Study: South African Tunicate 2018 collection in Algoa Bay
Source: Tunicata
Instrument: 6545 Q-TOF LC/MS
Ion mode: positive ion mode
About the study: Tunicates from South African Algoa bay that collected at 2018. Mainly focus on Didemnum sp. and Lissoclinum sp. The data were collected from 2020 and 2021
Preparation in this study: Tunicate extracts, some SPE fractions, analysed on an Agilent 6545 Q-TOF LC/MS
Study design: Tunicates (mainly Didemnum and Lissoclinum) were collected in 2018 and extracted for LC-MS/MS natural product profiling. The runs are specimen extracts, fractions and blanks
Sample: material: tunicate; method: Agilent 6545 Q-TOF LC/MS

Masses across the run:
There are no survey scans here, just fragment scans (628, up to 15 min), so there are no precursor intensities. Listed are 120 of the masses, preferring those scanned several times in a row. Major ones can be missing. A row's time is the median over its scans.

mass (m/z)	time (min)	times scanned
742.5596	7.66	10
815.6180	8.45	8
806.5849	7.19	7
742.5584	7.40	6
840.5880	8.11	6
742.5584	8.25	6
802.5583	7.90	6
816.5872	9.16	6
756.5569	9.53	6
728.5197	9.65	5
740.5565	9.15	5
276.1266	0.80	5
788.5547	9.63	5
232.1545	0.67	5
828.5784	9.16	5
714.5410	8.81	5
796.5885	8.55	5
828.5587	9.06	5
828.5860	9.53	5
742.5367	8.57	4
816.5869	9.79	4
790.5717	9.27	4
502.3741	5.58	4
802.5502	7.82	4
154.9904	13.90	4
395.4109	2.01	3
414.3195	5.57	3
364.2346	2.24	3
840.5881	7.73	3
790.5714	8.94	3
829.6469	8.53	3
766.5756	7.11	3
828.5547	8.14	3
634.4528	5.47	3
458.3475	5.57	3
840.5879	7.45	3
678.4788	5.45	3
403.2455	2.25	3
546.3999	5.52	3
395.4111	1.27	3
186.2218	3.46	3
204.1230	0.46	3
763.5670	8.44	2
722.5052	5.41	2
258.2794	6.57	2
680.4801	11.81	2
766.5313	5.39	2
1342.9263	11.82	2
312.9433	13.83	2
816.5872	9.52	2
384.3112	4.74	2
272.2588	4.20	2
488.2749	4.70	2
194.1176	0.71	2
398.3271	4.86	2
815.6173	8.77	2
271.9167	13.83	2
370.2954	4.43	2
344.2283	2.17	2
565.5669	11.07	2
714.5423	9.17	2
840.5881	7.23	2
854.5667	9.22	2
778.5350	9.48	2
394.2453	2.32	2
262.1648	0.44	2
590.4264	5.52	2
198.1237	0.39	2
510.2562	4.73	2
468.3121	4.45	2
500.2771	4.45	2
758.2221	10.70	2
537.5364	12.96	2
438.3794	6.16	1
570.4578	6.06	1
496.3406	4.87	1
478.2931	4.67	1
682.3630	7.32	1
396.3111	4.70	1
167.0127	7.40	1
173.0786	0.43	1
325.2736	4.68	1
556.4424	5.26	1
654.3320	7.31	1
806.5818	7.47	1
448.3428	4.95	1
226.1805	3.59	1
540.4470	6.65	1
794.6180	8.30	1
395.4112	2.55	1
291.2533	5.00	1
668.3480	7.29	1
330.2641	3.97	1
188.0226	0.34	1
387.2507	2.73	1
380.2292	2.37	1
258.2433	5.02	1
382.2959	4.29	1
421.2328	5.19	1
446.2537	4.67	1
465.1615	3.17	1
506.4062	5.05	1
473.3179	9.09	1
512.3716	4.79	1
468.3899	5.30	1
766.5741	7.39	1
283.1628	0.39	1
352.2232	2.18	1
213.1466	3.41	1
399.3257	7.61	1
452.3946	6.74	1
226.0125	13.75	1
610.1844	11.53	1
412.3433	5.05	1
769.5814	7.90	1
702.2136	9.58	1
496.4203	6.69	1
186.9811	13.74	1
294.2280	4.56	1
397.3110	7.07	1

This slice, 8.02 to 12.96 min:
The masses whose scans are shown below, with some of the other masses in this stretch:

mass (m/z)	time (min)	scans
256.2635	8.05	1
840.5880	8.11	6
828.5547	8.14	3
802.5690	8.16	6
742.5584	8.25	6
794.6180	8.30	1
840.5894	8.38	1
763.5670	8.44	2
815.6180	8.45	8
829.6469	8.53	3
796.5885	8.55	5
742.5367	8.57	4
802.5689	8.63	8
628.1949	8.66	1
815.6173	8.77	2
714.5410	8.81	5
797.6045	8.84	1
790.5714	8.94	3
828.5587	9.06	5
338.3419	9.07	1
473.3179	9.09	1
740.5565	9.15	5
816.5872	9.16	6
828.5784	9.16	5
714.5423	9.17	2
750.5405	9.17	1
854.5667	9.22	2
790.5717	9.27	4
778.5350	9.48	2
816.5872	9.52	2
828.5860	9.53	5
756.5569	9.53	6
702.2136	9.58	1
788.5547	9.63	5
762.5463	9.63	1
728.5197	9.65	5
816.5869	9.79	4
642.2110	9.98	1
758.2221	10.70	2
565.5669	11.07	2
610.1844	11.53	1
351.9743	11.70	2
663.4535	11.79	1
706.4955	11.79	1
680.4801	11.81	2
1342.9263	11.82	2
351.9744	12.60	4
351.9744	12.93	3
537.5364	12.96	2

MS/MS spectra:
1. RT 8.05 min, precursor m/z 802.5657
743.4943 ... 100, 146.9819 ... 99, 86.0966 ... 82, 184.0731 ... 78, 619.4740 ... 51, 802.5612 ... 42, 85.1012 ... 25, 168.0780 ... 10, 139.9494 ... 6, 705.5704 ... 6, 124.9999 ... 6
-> Best ion formula, uncertain: C45H82NNaO7P+.
Peak formulas, by exact mass:
- 85.1012 C6H13+
- 86.0966 C5H12N+
- 146.9819 C2H5NaO4P+
- 743.4943 C42H73NaO7P+ (C3H9N lost)

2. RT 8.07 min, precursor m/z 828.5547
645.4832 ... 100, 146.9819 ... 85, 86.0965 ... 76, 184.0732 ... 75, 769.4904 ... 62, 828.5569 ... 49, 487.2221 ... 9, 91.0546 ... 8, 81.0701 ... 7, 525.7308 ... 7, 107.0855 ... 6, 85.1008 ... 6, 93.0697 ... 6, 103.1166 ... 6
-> Likely the lipid PC 38:6 (C46H80NO8P, [M+Na]+). Estimated probability 0.86.
Peak formulas, by exact mass:
- 81.0701 C6H9+
- 85.1008 C6H13+
- 86.0965 C5H12N+
- 91.0546 C7H7+
- 93.0697 C7H9+
- 107.0855 C8H11+
- 146.9819 C2H5NaO4P+
- 487.2221 C25H37NaO6P+
- 828.5569 C46H80NNaO8P+ (precursor)

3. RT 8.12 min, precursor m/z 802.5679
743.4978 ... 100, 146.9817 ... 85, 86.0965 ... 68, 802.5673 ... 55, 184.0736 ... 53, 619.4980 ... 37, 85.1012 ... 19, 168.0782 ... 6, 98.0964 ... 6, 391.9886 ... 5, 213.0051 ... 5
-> Best ion formula, uncertain: C45H82NNaO7P+.
Peak formulas, by exact mass:
- 85.1012 C6H13+
- 86.0965 C5H12N+
- 98.0964 C6H12N+
- 146.9817 C2H5NaO4P+
- 743.4978 C42H73NaO7P+ (C3H9N lost)
- 802.5673 C45H82NNaO7P+ (precursor)

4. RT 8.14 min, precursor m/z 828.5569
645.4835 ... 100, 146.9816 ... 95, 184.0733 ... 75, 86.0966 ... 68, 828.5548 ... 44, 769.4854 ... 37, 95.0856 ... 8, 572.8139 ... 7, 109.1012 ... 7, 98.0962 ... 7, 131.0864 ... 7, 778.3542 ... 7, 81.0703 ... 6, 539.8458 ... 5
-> Likely formula C46H80NO8P ([M+Na]+, ion C46H80NNaO8P+). Estimated probability 0.81. Likely class: Glycerophospholipids.
Peak formulas, by exact mass:
- 81.0703 C6H9+
- 86.0966 C5H12N+
- 95.0856 C7H11+
- 98.0962 C6H12N+
- 109.1012 C8H13+
- 131.0864 C10H11+
- 146.9816 C2H5NaO4P+
- 828.5548 C46H80NNaO8P+ (precursor)

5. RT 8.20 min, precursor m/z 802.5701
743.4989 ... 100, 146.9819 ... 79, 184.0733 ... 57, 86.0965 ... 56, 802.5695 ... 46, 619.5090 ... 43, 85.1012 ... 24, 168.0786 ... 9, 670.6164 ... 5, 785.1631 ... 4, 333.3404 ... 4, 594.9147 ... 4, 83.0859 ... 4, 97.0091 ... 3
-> Best ion formula, uncertain: C45H82NNaO7P+.
Peak formulas, by exact mass:
- 85.1012 C6H13+
- 86.0965 C5H12N+
- 146.9819 C2H5NaO4P+
- 670.6164 C44H80NO3+ (CH2NaO4P lost)
- 743.4989 C42H73NaO7P+ (C3H9N lost)
- 802.5695 C45H82NNaO7P+ (precursor)

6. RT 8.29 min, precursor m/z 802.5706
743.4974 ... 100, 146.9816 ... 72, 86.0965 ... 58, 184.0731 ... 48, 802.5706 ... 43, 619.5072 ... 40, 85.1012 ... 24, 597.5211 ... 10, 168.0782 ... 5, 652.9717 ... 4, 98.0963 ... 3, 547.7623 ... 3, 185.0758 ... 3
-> Best ion formula, uncertain: C45H82NNaO7P+.
Peak formulas, by exact mass:
- 85.1012 C6H13+
- 86.0965 C5H12N+
- 146.9816 C2H5NaO4P+
- 743.4974 C42H73NaO7P+ (C3H9N lost)
- 802.5706 C45H82NNaO7P+ (precursor)

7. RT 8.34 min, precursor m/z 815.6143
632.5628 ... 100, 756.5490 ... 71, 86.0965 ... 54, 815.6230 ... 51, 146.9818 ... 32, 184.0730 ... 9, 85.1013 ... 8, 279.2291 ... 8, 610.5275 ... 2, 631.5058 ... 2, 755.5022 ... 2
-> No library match. No formula scored well. Small ions: 86.0965 C5H12N+, 85.1013 C6H13+.

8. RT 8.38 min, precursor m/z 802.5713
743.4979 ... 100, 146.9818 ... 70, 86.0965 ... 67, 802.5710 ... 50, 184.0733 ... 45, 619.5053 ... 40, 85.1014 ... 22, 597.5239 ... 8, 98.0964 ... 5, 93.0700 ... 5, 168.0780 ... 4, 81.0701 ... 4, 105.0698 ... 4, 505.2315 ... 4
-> Best ion formula, uncertain: C45H82NNaO7P+.
Peak formulas, by exact mass:
- 85.1014 C6H13+
- 86.0965 C5H12N+
- 93.0700 C7H9+
- 98.0964 C6H12N+
- 146.9818 C2H5NaO4P+
- 743.4979 C42H73NaO7P+ (C3H9N lost)
- 802.5710 C45H82NNaO7P+ (precursor)

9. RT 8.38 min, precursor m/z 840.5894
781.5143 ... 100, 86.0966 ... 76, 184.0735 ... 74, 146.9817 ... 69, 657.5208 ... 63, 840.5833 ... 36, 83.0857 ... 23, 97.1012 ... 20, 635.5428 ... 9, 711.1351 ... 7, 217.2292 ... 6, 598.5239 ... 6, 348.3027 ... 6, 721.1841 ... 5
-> Likely the lipid PC O-40:7 (C48H84NO7P, [M+Na]+). Estimated probability 0.81.
Peak formulas, by exact mass:
- 83.0857 C6H11+
- 86.0966 C5H12N+
- 97.1012 C7H13+
- 146.9817 C2H5NaO4P+
- 781.5143 C45H75NaO7P+ (C3H9N lost)
- 840.5833 C48H84NNaO7P+ (precursor)

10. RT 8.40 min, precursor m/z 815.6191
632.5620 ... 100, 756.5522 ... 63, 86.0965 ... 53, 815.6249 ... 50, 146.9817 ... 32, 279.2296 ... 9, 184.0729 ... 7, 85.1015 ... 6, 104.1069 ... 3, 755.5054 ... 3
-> Likely formula C43H89N2O8P ([M+Na]+, ion C43H89N2NaO8P+). Estimated probability 0.76.
Peak formulas, by exact mass:
- 85.1015 C6H13+
- 86.0965 C5H12N+
- 146.9817 C2H5NaO4P+
- 756.5522 C40H80NNaO8P+ (C3H9N lost)
- 815.6249 C43H89N2NaO8P+ (precursor)

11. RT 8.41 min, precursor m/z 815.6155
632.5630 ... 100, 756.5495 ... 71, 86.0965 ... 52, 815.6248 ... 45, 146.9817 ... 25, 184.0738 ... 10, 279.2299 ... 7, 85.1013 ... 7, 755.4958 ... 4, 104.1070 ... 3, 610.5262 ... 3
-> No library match. No formula scored well. Small ions: 86.0965 C5H12N+, 85.1013 C6H13+.

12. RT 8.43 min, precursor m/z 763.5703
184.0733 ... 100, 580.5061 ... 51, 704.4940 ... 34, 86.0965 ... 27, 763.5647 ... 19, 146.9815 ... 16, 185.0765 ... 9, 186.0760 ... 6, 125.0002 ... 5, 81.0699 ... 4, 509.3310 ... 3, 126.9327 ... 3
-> Best ion formula, uncertain: C42H81N2NaO6P+. A better scan would help confirm this. Estimated probability 0.84.
Peak formulas, by exact mass:
- 86.0965 C5H12N+
- 146.9815 C2H5NaO4P+
- 763.5647 C42H81N2NaO6P+ (precursor)

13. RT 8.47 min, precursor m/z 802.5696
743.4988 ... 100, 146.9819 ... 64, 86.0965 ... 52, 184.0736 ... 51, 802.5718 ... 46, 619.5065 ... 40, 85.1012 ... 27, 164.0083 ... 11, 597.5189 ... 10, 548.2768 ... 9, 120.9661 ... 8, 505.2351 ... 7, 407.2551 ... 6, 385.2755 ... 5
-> Best ion formula, uncertain: C45H82NNaO7P+.
Peak formulas, by exact mass:
- 85.1012 C6H13+
- 86.0965 C5H12N+
- 146.9819 C2H5NaO4P+
- 164.0083 C2H8NNaO4P+
- 385.2755 C25H37O3+
- 505.2351 C25H39NaO7P+
- 548.2768 C27H44NNaO7P+
- 743.4988 C42H73NaO7P+ (C3H9N lost)
- 802.5718 C45H82NNaO7P+ (precursor)

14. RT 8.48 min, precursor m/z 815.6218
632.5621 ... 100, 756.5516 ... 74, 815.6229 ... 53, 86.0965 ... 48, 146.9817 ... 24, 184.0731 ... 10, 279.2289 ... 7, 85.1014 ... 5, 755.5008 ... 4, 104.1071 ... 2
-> Likely formula C43H89N2O8P ([M+Na]+, ion C43H89N2NaO8P+). Estimated probability 0.77. Likely class: Sphingolipids.
Peak formulas, by exact mass:
- 85.1014 C6H13+
- 86.0965 C5H12N+
- 146.9817 C2H5NaO4P+
- 756.5516 C40H80NNaO8P+ (C3H9N lost)
- 815.6229 C43H89N2NaO8P+ (precursor)

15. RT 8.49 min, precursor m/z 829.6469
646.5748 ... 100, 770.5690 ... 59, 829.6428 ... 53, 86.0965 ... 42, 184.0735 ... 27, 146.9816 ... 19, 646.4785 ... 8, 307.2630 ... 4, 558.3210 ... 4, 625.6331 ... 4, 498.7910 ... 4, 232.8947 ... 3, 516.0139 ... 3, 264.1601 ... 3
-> Ion formula C44H91N2NaO8P+; adduct and structure open. A better scan would help confirm this. Estimated probability 0.92.
Peak formulas, by exact mass:
- 86.0965 C5H12N+
- 146.9816 C2H5NaO4P+
- 307.2630 C20H35O2+
- 770.5690 C41H82NNaO8P+ (C3H9N lost)
- 829.6428 C44H91N2NaO8P+ (precursor)

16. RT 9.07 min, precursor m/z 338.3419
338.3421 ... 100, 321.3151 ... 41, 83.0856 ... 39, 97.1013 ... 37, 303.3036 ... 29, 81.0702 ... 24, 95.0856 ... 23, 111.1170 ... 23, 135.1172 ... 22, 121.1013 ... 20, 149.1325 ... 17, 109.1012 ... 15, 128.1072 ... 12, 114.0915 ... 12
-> Likely formula C22H43NO ([M+H]+, ion C22H44NO+). Estimated probability 0.96.
Peak formulas, by exact mass:
- 81.0702 C6H9+
- 83.0856 C6H11+
- 95.0856 C7H11+
- 97.1013 C7H13+
- 109.1012 C8H13+
- 111.1170 C8H15+
- 114.0915 C6H12NO+
- 121.1013 C9H13+
- 128.1072 C7H14NO+
- 135.1172 C10H15+
- 149.1325 C11H17+
- 303.3036 C22H39+ (H2O + NH3 lost)
- 321.3151 C22H41O+ (NH3 lost)
- 338.3421 C22H44NO+ (precursor)

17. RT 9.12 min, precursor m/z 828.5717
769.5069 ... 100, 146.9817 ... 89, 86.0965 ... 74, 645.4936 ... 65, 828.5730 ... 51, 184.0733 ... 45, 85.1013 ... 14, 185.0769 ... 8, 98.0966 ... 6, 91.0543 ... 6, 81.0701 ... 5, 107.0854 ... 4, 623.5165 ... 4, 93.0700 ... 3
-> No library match. No formula scored well. Small ions: 98.0966 C6H12N+, 91.0543 C7H7+, 86.0965 C5H12N+, 85.1013 C6H13+, 81.0701 C6H9+.

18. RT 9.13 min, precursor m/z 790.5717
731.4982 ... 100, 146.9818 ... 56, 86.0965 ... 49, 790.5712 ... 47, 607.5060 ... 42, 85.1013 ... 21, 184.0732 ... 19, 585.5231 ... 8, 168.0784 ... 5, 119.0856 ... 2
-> Likely formula C44H82NO7P ([M+Na]+, ion C44H82NNaO7P+). Estimated probability 0.78.
Peak formulas, by exact mass:
- 85.1013 C6H13+
- 86.0965 C5H12N+
- 146.9818 C2H5NaO4P+
- 731.4982 C41H73NaO7P+ (C3H9N lost)
- 790.5712 C44H82NNaO7P+ (precursor)

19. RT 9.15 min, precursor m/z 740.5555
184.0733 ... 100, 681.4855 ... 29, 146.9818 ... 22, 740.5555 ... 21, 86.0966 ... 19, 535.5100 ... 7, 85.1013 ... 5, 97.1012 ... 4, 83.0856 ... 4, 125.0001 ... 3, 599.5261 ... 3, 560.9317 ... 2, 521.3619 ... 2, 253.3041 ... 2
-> Best ion formula, uncertain: C40H80NNaO7P+. A better scan would help confirm this. Estimated probability 0.81.
Peak formulas, by exact mass:
- 83.0856 C6H11+
- 85.1013 C6H13+
- 86.0966 C5H12N+
- 97.1012 C7H13+
- 146.9818 C2H5NaO4P+
- 535.5100 C35H67O3+
- 681.4855 C37H71NaO7P+ (C3H9N lost)
- 740.5555 C40H80NNaO7P+ (precursor)

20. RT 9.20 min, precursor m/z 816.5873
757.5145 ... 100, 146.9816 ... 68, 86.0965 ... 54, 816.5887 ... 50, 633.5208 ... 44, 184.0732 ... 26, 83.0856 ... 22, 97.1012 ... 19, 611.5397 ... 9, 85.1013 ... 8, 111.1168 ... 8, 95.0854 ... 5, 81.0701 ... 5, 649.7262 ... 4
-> Best ion formula, uncertain: C46H84NNaO7P+. Estimated probability 0.67.
Peak formulas, by exact mass:
- 81.0701 C6H9+
- 83.0856 C6H11+
- 85.1013 C6H13+
- 86.0965 C5H12N+
- 95.0854 C7H11+
- 97.1012 C7H13+
- 111.1168 C8H15+
- 146.9816 C2H5NaO4P+
- 757.5145 C43H75NaO7P+ (C3H9N lost)
- 816.5887 C46H84NNaO7P+ (precursor)

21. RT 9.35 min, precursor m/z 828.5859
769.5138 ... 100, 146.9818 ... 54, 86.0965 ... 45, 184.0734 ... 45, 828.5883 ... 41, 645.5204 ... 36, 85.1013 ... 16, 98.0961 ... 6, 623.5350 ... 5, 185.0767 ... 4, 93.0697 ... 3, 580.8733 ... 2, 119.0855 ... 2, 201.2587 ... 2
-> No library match. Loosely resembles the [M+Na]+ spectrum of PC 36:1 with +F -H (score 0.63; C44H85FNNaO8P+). No formula scored well. Precursor loses C3H9N to 769.5138. Small ions: 98.0961 C6H12N+, 86.0965 C5H12N+, 85.1013 C6H13+.

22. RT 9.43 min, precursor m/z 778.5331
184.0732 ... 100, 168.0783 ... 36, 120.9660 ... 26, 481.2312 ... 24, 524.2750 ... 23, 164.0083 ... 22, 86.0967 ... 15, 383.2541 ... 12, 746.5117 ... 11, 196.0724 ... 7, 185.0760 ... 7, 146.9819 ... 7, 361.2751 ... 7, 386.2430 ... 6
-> Best ion formula, uncertain: C42H78NNaO8P+. Another ion of the same compound would help confirm this. Estimated probability 0.86.
Peak formulas, by exact mass:
- 86.0967 C5H12N+
- 146.9819 C2H5NaO4P+
- 164.0083 C2H8NNaO4P+
- 361.2751 C23H37O3+
- 386.2430 C18H38NNaO4P+
- 481.2312 C23H39NaO7P+
- 524.2750 C25H44NNaO7P+
- 746.5117 C41H74NNaO7P+ (CH4O lost)

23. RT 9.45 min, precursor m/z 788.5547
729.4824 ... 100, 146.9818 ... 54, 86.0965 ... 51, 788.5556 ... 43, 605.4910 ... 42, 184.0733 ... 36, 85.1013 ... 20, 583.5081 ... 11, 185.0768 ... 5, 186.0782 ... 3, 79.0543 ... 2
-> Likely formula C44H80NO7P ([M+Na]+, ion C44H80NNaO7P+). Estimated probability 0.89.
Peak formulas, by exact mass:
- 85.1013 C6H13+
- 86.0965 C5H12N+
- 146.9818 C2H5NaO4P+
- 729.4824 C41H71NaO7P+ (C3H9N lost)
- 788.5556 C44H80NNaO7P+ (precursor)

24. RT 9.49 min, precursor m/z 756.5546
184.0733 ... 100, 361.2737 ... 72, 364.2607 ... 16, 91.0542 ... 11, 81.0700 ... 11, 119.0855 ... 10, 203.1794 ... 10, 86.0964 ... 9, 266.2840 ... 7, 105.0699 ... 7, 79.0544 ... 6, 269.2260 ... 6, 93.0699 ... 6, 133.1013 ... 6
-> Likely the lipid PC 34:3 (C42H78NO8P, [M+H]+). Estimated probability 0.74.
Peak formulas, by exact mass:
- 79.0544 C6H7+
- 81.0700 C6H9+
- 86.0964 C5H12N+
- 91.0542 C7H7+
- 93.0699 C7H9+
- 105.0699 C8H9+
- 119.0855 C9H11+
- 133.1013 C10H13+
- 184.0733 C5H15NO4P+
- 203.1794 C15H23+
- 266.2840 C18H36N+
- 269.2260 C20H29+
- 361.2737 C23H37O3+
- 364.2607 C18H39NO4P+

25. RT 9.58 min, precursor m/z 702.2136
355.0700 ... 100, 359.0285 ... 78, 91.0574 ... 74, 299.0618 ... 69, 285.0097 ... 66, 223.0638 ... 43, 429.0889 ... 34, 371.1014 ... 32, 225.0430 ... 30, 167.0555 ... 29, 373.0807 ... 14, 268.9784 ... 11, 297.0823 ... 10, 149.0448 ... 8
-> Likely siloxane background ion. Estimated probability 0.95.

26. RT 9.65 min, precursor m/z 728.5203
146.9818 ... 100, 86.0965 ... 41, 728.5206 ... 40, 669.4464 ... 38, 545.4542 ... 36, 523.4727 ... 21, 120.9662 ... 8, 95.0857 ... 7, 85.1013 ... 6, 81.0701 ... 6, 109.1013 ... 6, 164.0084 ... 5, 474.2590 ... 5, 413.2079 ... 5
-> Likely formula C38H76NO8P ([M+Na]+, ion C38H76NNaO8P+). Estimated probability 0.72. Likely class: Glycerophospholipids.
Peak formulas, by exact mass:
- 81.0701 C6H9+
- 85.1013 C6H13+
- 86.0965 C5H12N+
- 95.0857 C7H11+
- 109.1013 C8H13+
- 146.9818 C2H5NaO4P+
- 164.0084 C2H8NNaO4P+
- 413.2079 C19H35NaO6P+
- 474.2590 C21H42NNaO7P+
- 669.4464 C35H67NaO8P+ (C3H9N lost)
- 728.5206 C38H76NNaO8P+ (precursor)

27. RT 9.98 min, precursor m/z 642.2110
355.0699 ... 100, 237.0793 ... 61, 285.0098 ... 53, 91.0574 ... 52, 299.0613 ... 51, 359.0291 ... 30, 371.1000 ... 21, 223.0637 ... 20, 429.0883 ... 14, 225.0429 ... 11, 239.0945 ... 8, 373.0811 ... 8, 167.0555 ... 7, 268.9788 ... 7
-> Likely siloxane background ion. Estimated probability 0.95.

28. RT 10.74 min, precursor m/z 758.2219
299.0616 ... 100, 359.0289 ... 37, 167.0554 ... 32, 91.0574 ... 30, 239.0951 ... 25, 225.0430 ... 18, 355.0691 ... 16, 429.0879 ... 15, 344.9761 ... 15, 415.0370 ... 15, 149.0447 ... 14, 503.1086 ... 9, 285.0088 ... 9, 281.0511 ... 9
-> Likely siloxane background ion. Estimated probability 0.95.

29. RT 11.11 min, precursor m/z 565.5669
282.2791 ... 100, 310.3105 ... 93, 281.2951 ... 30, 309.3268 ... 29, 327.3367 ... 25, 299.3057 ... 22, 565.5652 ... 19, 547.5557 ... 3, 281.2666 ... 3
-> Likely N-[2-(hexadecanoylamino)ethyl]octadecanamide, CCCCCCCCCCCCCCCCCC(=O)NCCNC(=O)CCCCCCCCCCCCCCC or a close isomer (C36H72N2O2, [M+H]+). Estimated probability 0.73.
Peak formulas, by exact mass:
- 281.2951 C18H37N2+
- 282.2791 C18H36NO+
- 299.3057 C18H39N2O+
- 309.3268 C20H41N2+
- 310.3105 C20H40NO+
- 327.3367 C20H43N2O+
- 565.5652 C36H73N2O2+ (precursor)

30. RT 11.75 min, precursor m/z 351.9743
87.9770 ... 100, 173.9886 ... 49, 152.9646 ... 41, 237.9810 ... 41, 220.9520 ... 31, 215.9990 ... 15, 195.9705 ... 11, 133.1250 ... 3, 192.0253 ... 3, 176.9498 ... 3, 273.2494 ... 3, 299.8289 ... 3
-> Likely inorganic or metal-containing ion. Estimated probability 0.80.

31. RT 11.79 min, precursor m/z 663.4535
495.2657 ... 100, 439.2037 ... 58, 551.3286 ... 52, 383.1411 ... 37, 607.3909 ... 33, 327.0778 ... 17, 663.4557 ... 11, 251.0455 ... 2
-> Level 2: Tris(2,4-di-tert-butylphenyl)phosphate | C42H63O4P | [M+H]+ | C(C)(C)(C)c1ccc(OP(=O)(Oc2ccc(C(C)(C)C)cc2C(C)(C)C)Oc2ccc(C(C)(C)C)cc2C(C)(C)C)c(C(C)(C)C)c1.
Peak formulas, by exact mass:
- 383.1411 C22H24O4P+
- 439.2037 C26H32O4P+
- 495.2657 C30H40O4P+ (C12H24 lost)
- 551.3286 C34H48O4P+ (C8H16 lost)
- 607.3909 C38H56O4P+ (C4H8 lost)
- 663.4557 C42H64O4P+ (precursor)

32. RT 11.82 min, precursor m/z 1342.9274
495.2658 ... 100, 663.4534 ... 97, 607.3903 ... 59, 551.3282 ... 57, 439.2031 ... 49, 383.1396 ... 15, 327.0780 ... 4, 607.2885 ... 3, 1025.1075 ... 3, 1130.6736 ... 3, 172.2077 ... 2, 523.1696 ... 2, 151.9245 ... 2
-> Elutes with scan 31, and the two masses fit one molecule, C42H63O4P, as [M+H]+ there and [2M+NH4]+ here. The ion is then C84H130NO8P2+.

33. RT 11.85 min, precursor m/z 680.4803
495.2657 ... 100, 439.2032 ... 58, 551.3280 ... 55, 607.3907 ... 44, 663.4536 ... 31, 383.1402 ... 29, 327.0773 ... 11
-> Appears at about the same time as scan 31, and the two masses fit one molecule, C42H63O4P, as [M+H]+ there and [M+NH4]+ here. Likely Tris(2,4-di-tert-butylphenyl)phosphate, CC(C)(C)c1ccc(OP(=O)(Oc2ccc(C(C)(C)C)cc2C(C)(C)C)Oc2ccc(C(C)(C)C)cc2C(C)(C)C)c(C(C)(C)C)c1 (C42H63O4P, [M+NH4]+). Estimated probability 0.84.
Peak formulas, by exact mass:
- 327.0773 C18H16O4P+
- 383.1402 C22H24O4P+
- 439.2032 C26H32O4P+
- 495.2657 C30H40O4P+ (C12H27N lost)
- 551.3280 C34H48O4P+ (C8H19N lost)
- 607.3907 C38H56O4P+ (C4H11N lost)
- 663.4536 C42H64O4P+ (NH3 lost)
Ranked candidates for C42H63O4P [M+NH4]+:
- 84% Tris(2,4-di-tert-butylphenyl)phosphate, CC(C)(C)c1ccc(OP(=O)(Oc2ccc(C(C)(C)C)cc2C(C)(C)C)Oc2ccc(C(C)(C)C)cc2C(C)(C)C)c(C(C)(C)C)c1
- 16% something else

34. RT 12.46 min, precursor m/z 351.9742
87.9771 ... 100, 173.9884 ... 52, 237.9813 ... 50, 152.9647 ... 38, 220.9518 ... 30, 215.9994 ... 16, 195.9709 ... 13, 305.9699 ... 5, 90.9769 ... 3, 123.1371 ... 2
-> Likely inorganic or metal-containing ion. Estimated probability 0.80.

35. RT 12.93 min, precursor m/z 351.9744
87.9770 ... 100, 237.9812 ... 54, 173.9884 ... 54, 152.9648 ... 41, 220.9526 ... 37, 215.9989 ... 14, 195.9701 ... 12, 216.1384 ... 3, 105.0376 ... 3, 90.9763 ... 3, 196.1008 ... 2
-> Likely inorganic or metal-containing ion. Estimated probability 0.80.

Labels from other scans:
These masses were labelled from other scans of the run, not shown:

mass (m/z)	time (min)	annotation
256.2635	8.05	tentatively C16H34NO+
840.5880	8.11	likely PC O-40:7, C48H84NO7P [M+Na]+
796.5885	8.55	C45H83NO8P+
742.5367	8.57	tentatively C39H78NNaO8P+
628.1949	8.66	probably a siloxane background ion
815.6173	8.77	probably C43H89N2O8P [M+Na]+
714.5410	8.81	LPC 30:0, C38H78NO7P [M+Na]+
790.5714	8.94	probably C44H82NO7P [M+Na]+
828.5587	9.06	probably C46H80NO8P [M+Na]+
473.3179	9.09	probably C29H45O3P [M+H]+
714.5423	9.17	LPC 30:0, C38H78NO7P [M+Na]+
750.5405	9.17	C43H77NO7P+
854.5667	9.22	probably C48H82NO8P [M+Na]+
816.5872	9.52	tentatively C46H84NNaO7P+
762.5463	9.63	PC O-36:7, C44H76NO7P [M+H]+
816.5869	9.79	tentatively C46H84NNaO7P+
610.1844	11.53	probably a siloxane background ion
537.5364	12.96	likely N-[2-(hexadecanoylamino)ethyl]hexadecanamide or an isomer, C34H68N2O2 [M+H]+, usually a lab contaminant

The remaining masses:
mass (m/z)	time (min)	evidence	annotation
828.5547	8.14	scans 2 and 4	likely PC 38:6, C46H80NO8P [M+Na]+
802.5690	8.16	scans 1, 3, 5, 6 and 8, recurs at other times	tentatively C45H82NNaO7P+ (perhaps background, or a peak's tail)
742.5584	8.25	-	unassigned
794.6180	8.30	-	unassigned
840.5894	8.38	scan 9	likely PC O-40:7, C48H84NO7P [M+Na]+
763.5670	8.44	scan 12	tentatively C42H81N2NaO6P+
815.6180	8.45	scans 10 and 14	probably C43H89N2O8P [M+Na]+
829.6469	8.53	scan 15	probably C44H91N2NaO8P+
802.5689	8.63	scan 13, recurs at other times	tentatively C45H82NNaO7P+ (perhaps background, or a peak's tail)
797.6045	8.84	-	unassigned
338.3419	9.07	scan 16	probably C22H43NO [M+H]+
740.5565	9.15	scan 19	tentatively C40H80NNaO7P+
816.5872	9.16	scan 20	tentatively C46H84NNaO7P+
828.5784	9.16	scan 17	unassigned
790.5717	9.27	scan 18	probably C44H82NO7P [M+Na]+
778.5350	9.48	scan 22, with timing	probably [M+Na]+ of the molecule that gives 756.5569 (likely PC 34:3)
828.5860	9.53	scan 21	unassigned
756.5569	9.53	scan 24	likely PC 34:3, C42H78NO8P [M+H]+
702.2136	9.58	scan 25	probably a siloxane background ion
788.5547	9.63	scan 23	probably C44H80NO7P [M+Na]+
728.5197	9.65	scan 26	probably C38H76NO8P [M+Na]+
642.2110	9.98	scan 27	probably a siloxane background ion
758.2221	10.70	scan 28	probably a siloxane background ion
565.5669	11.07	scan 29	likely N-[2-(hexadecanoylamino)ethyl]octadecanamide or an isomer, C36H72N2O2 [M+H]+, usually a lab contaminant
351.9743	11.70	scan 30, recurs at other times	probably an inorganic or metal-containing ion (perhaps background, or a peak's tail)
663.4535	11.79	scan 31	putatively Tris(2,4-di-tert-butylphenyl)phosphate, C42H63O4P [M+H]+, usually a lab contaminant
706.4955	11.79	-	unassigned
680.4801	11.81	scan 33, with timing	probably [M+NH4]+ of the molecule that gives 663.4535 (putatively Tris(2,4-di-tert-butylphenyl)phosphate), usually a lab contaminant
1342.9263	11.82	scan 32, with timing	probably [2M+NH4]+ of the molecule that gives 663.4535 (putatively Tris(2,4-di-tert-butylphenyl)phosphate), usually a lab contaminant
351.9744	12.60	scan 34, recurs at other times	probably an inorganic or metal-containing ion (perhaps background, or a peak's tail)
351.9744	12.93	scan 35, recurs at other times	probably an inorganic or metal-containing ion (perhaps background, or a peak's tail)

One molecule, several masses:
- At 9.53 min, 2 masses probably come from one molecule, likely PC 34:3 (C42H78NO8P): 756.5569 [M+H]+ and 778.5350 [M+Na]+.
- At 11.79 min, 3 masses probably come from one molecule, putatively Tris(2,4-di-tert-butylphenyl)phosphate (C42H63O4P), usually a lab contaminant: 663.4535 [M+H]+, 680.4801 [M+NH4]+ and 1342.9263 [2M+NH4]+.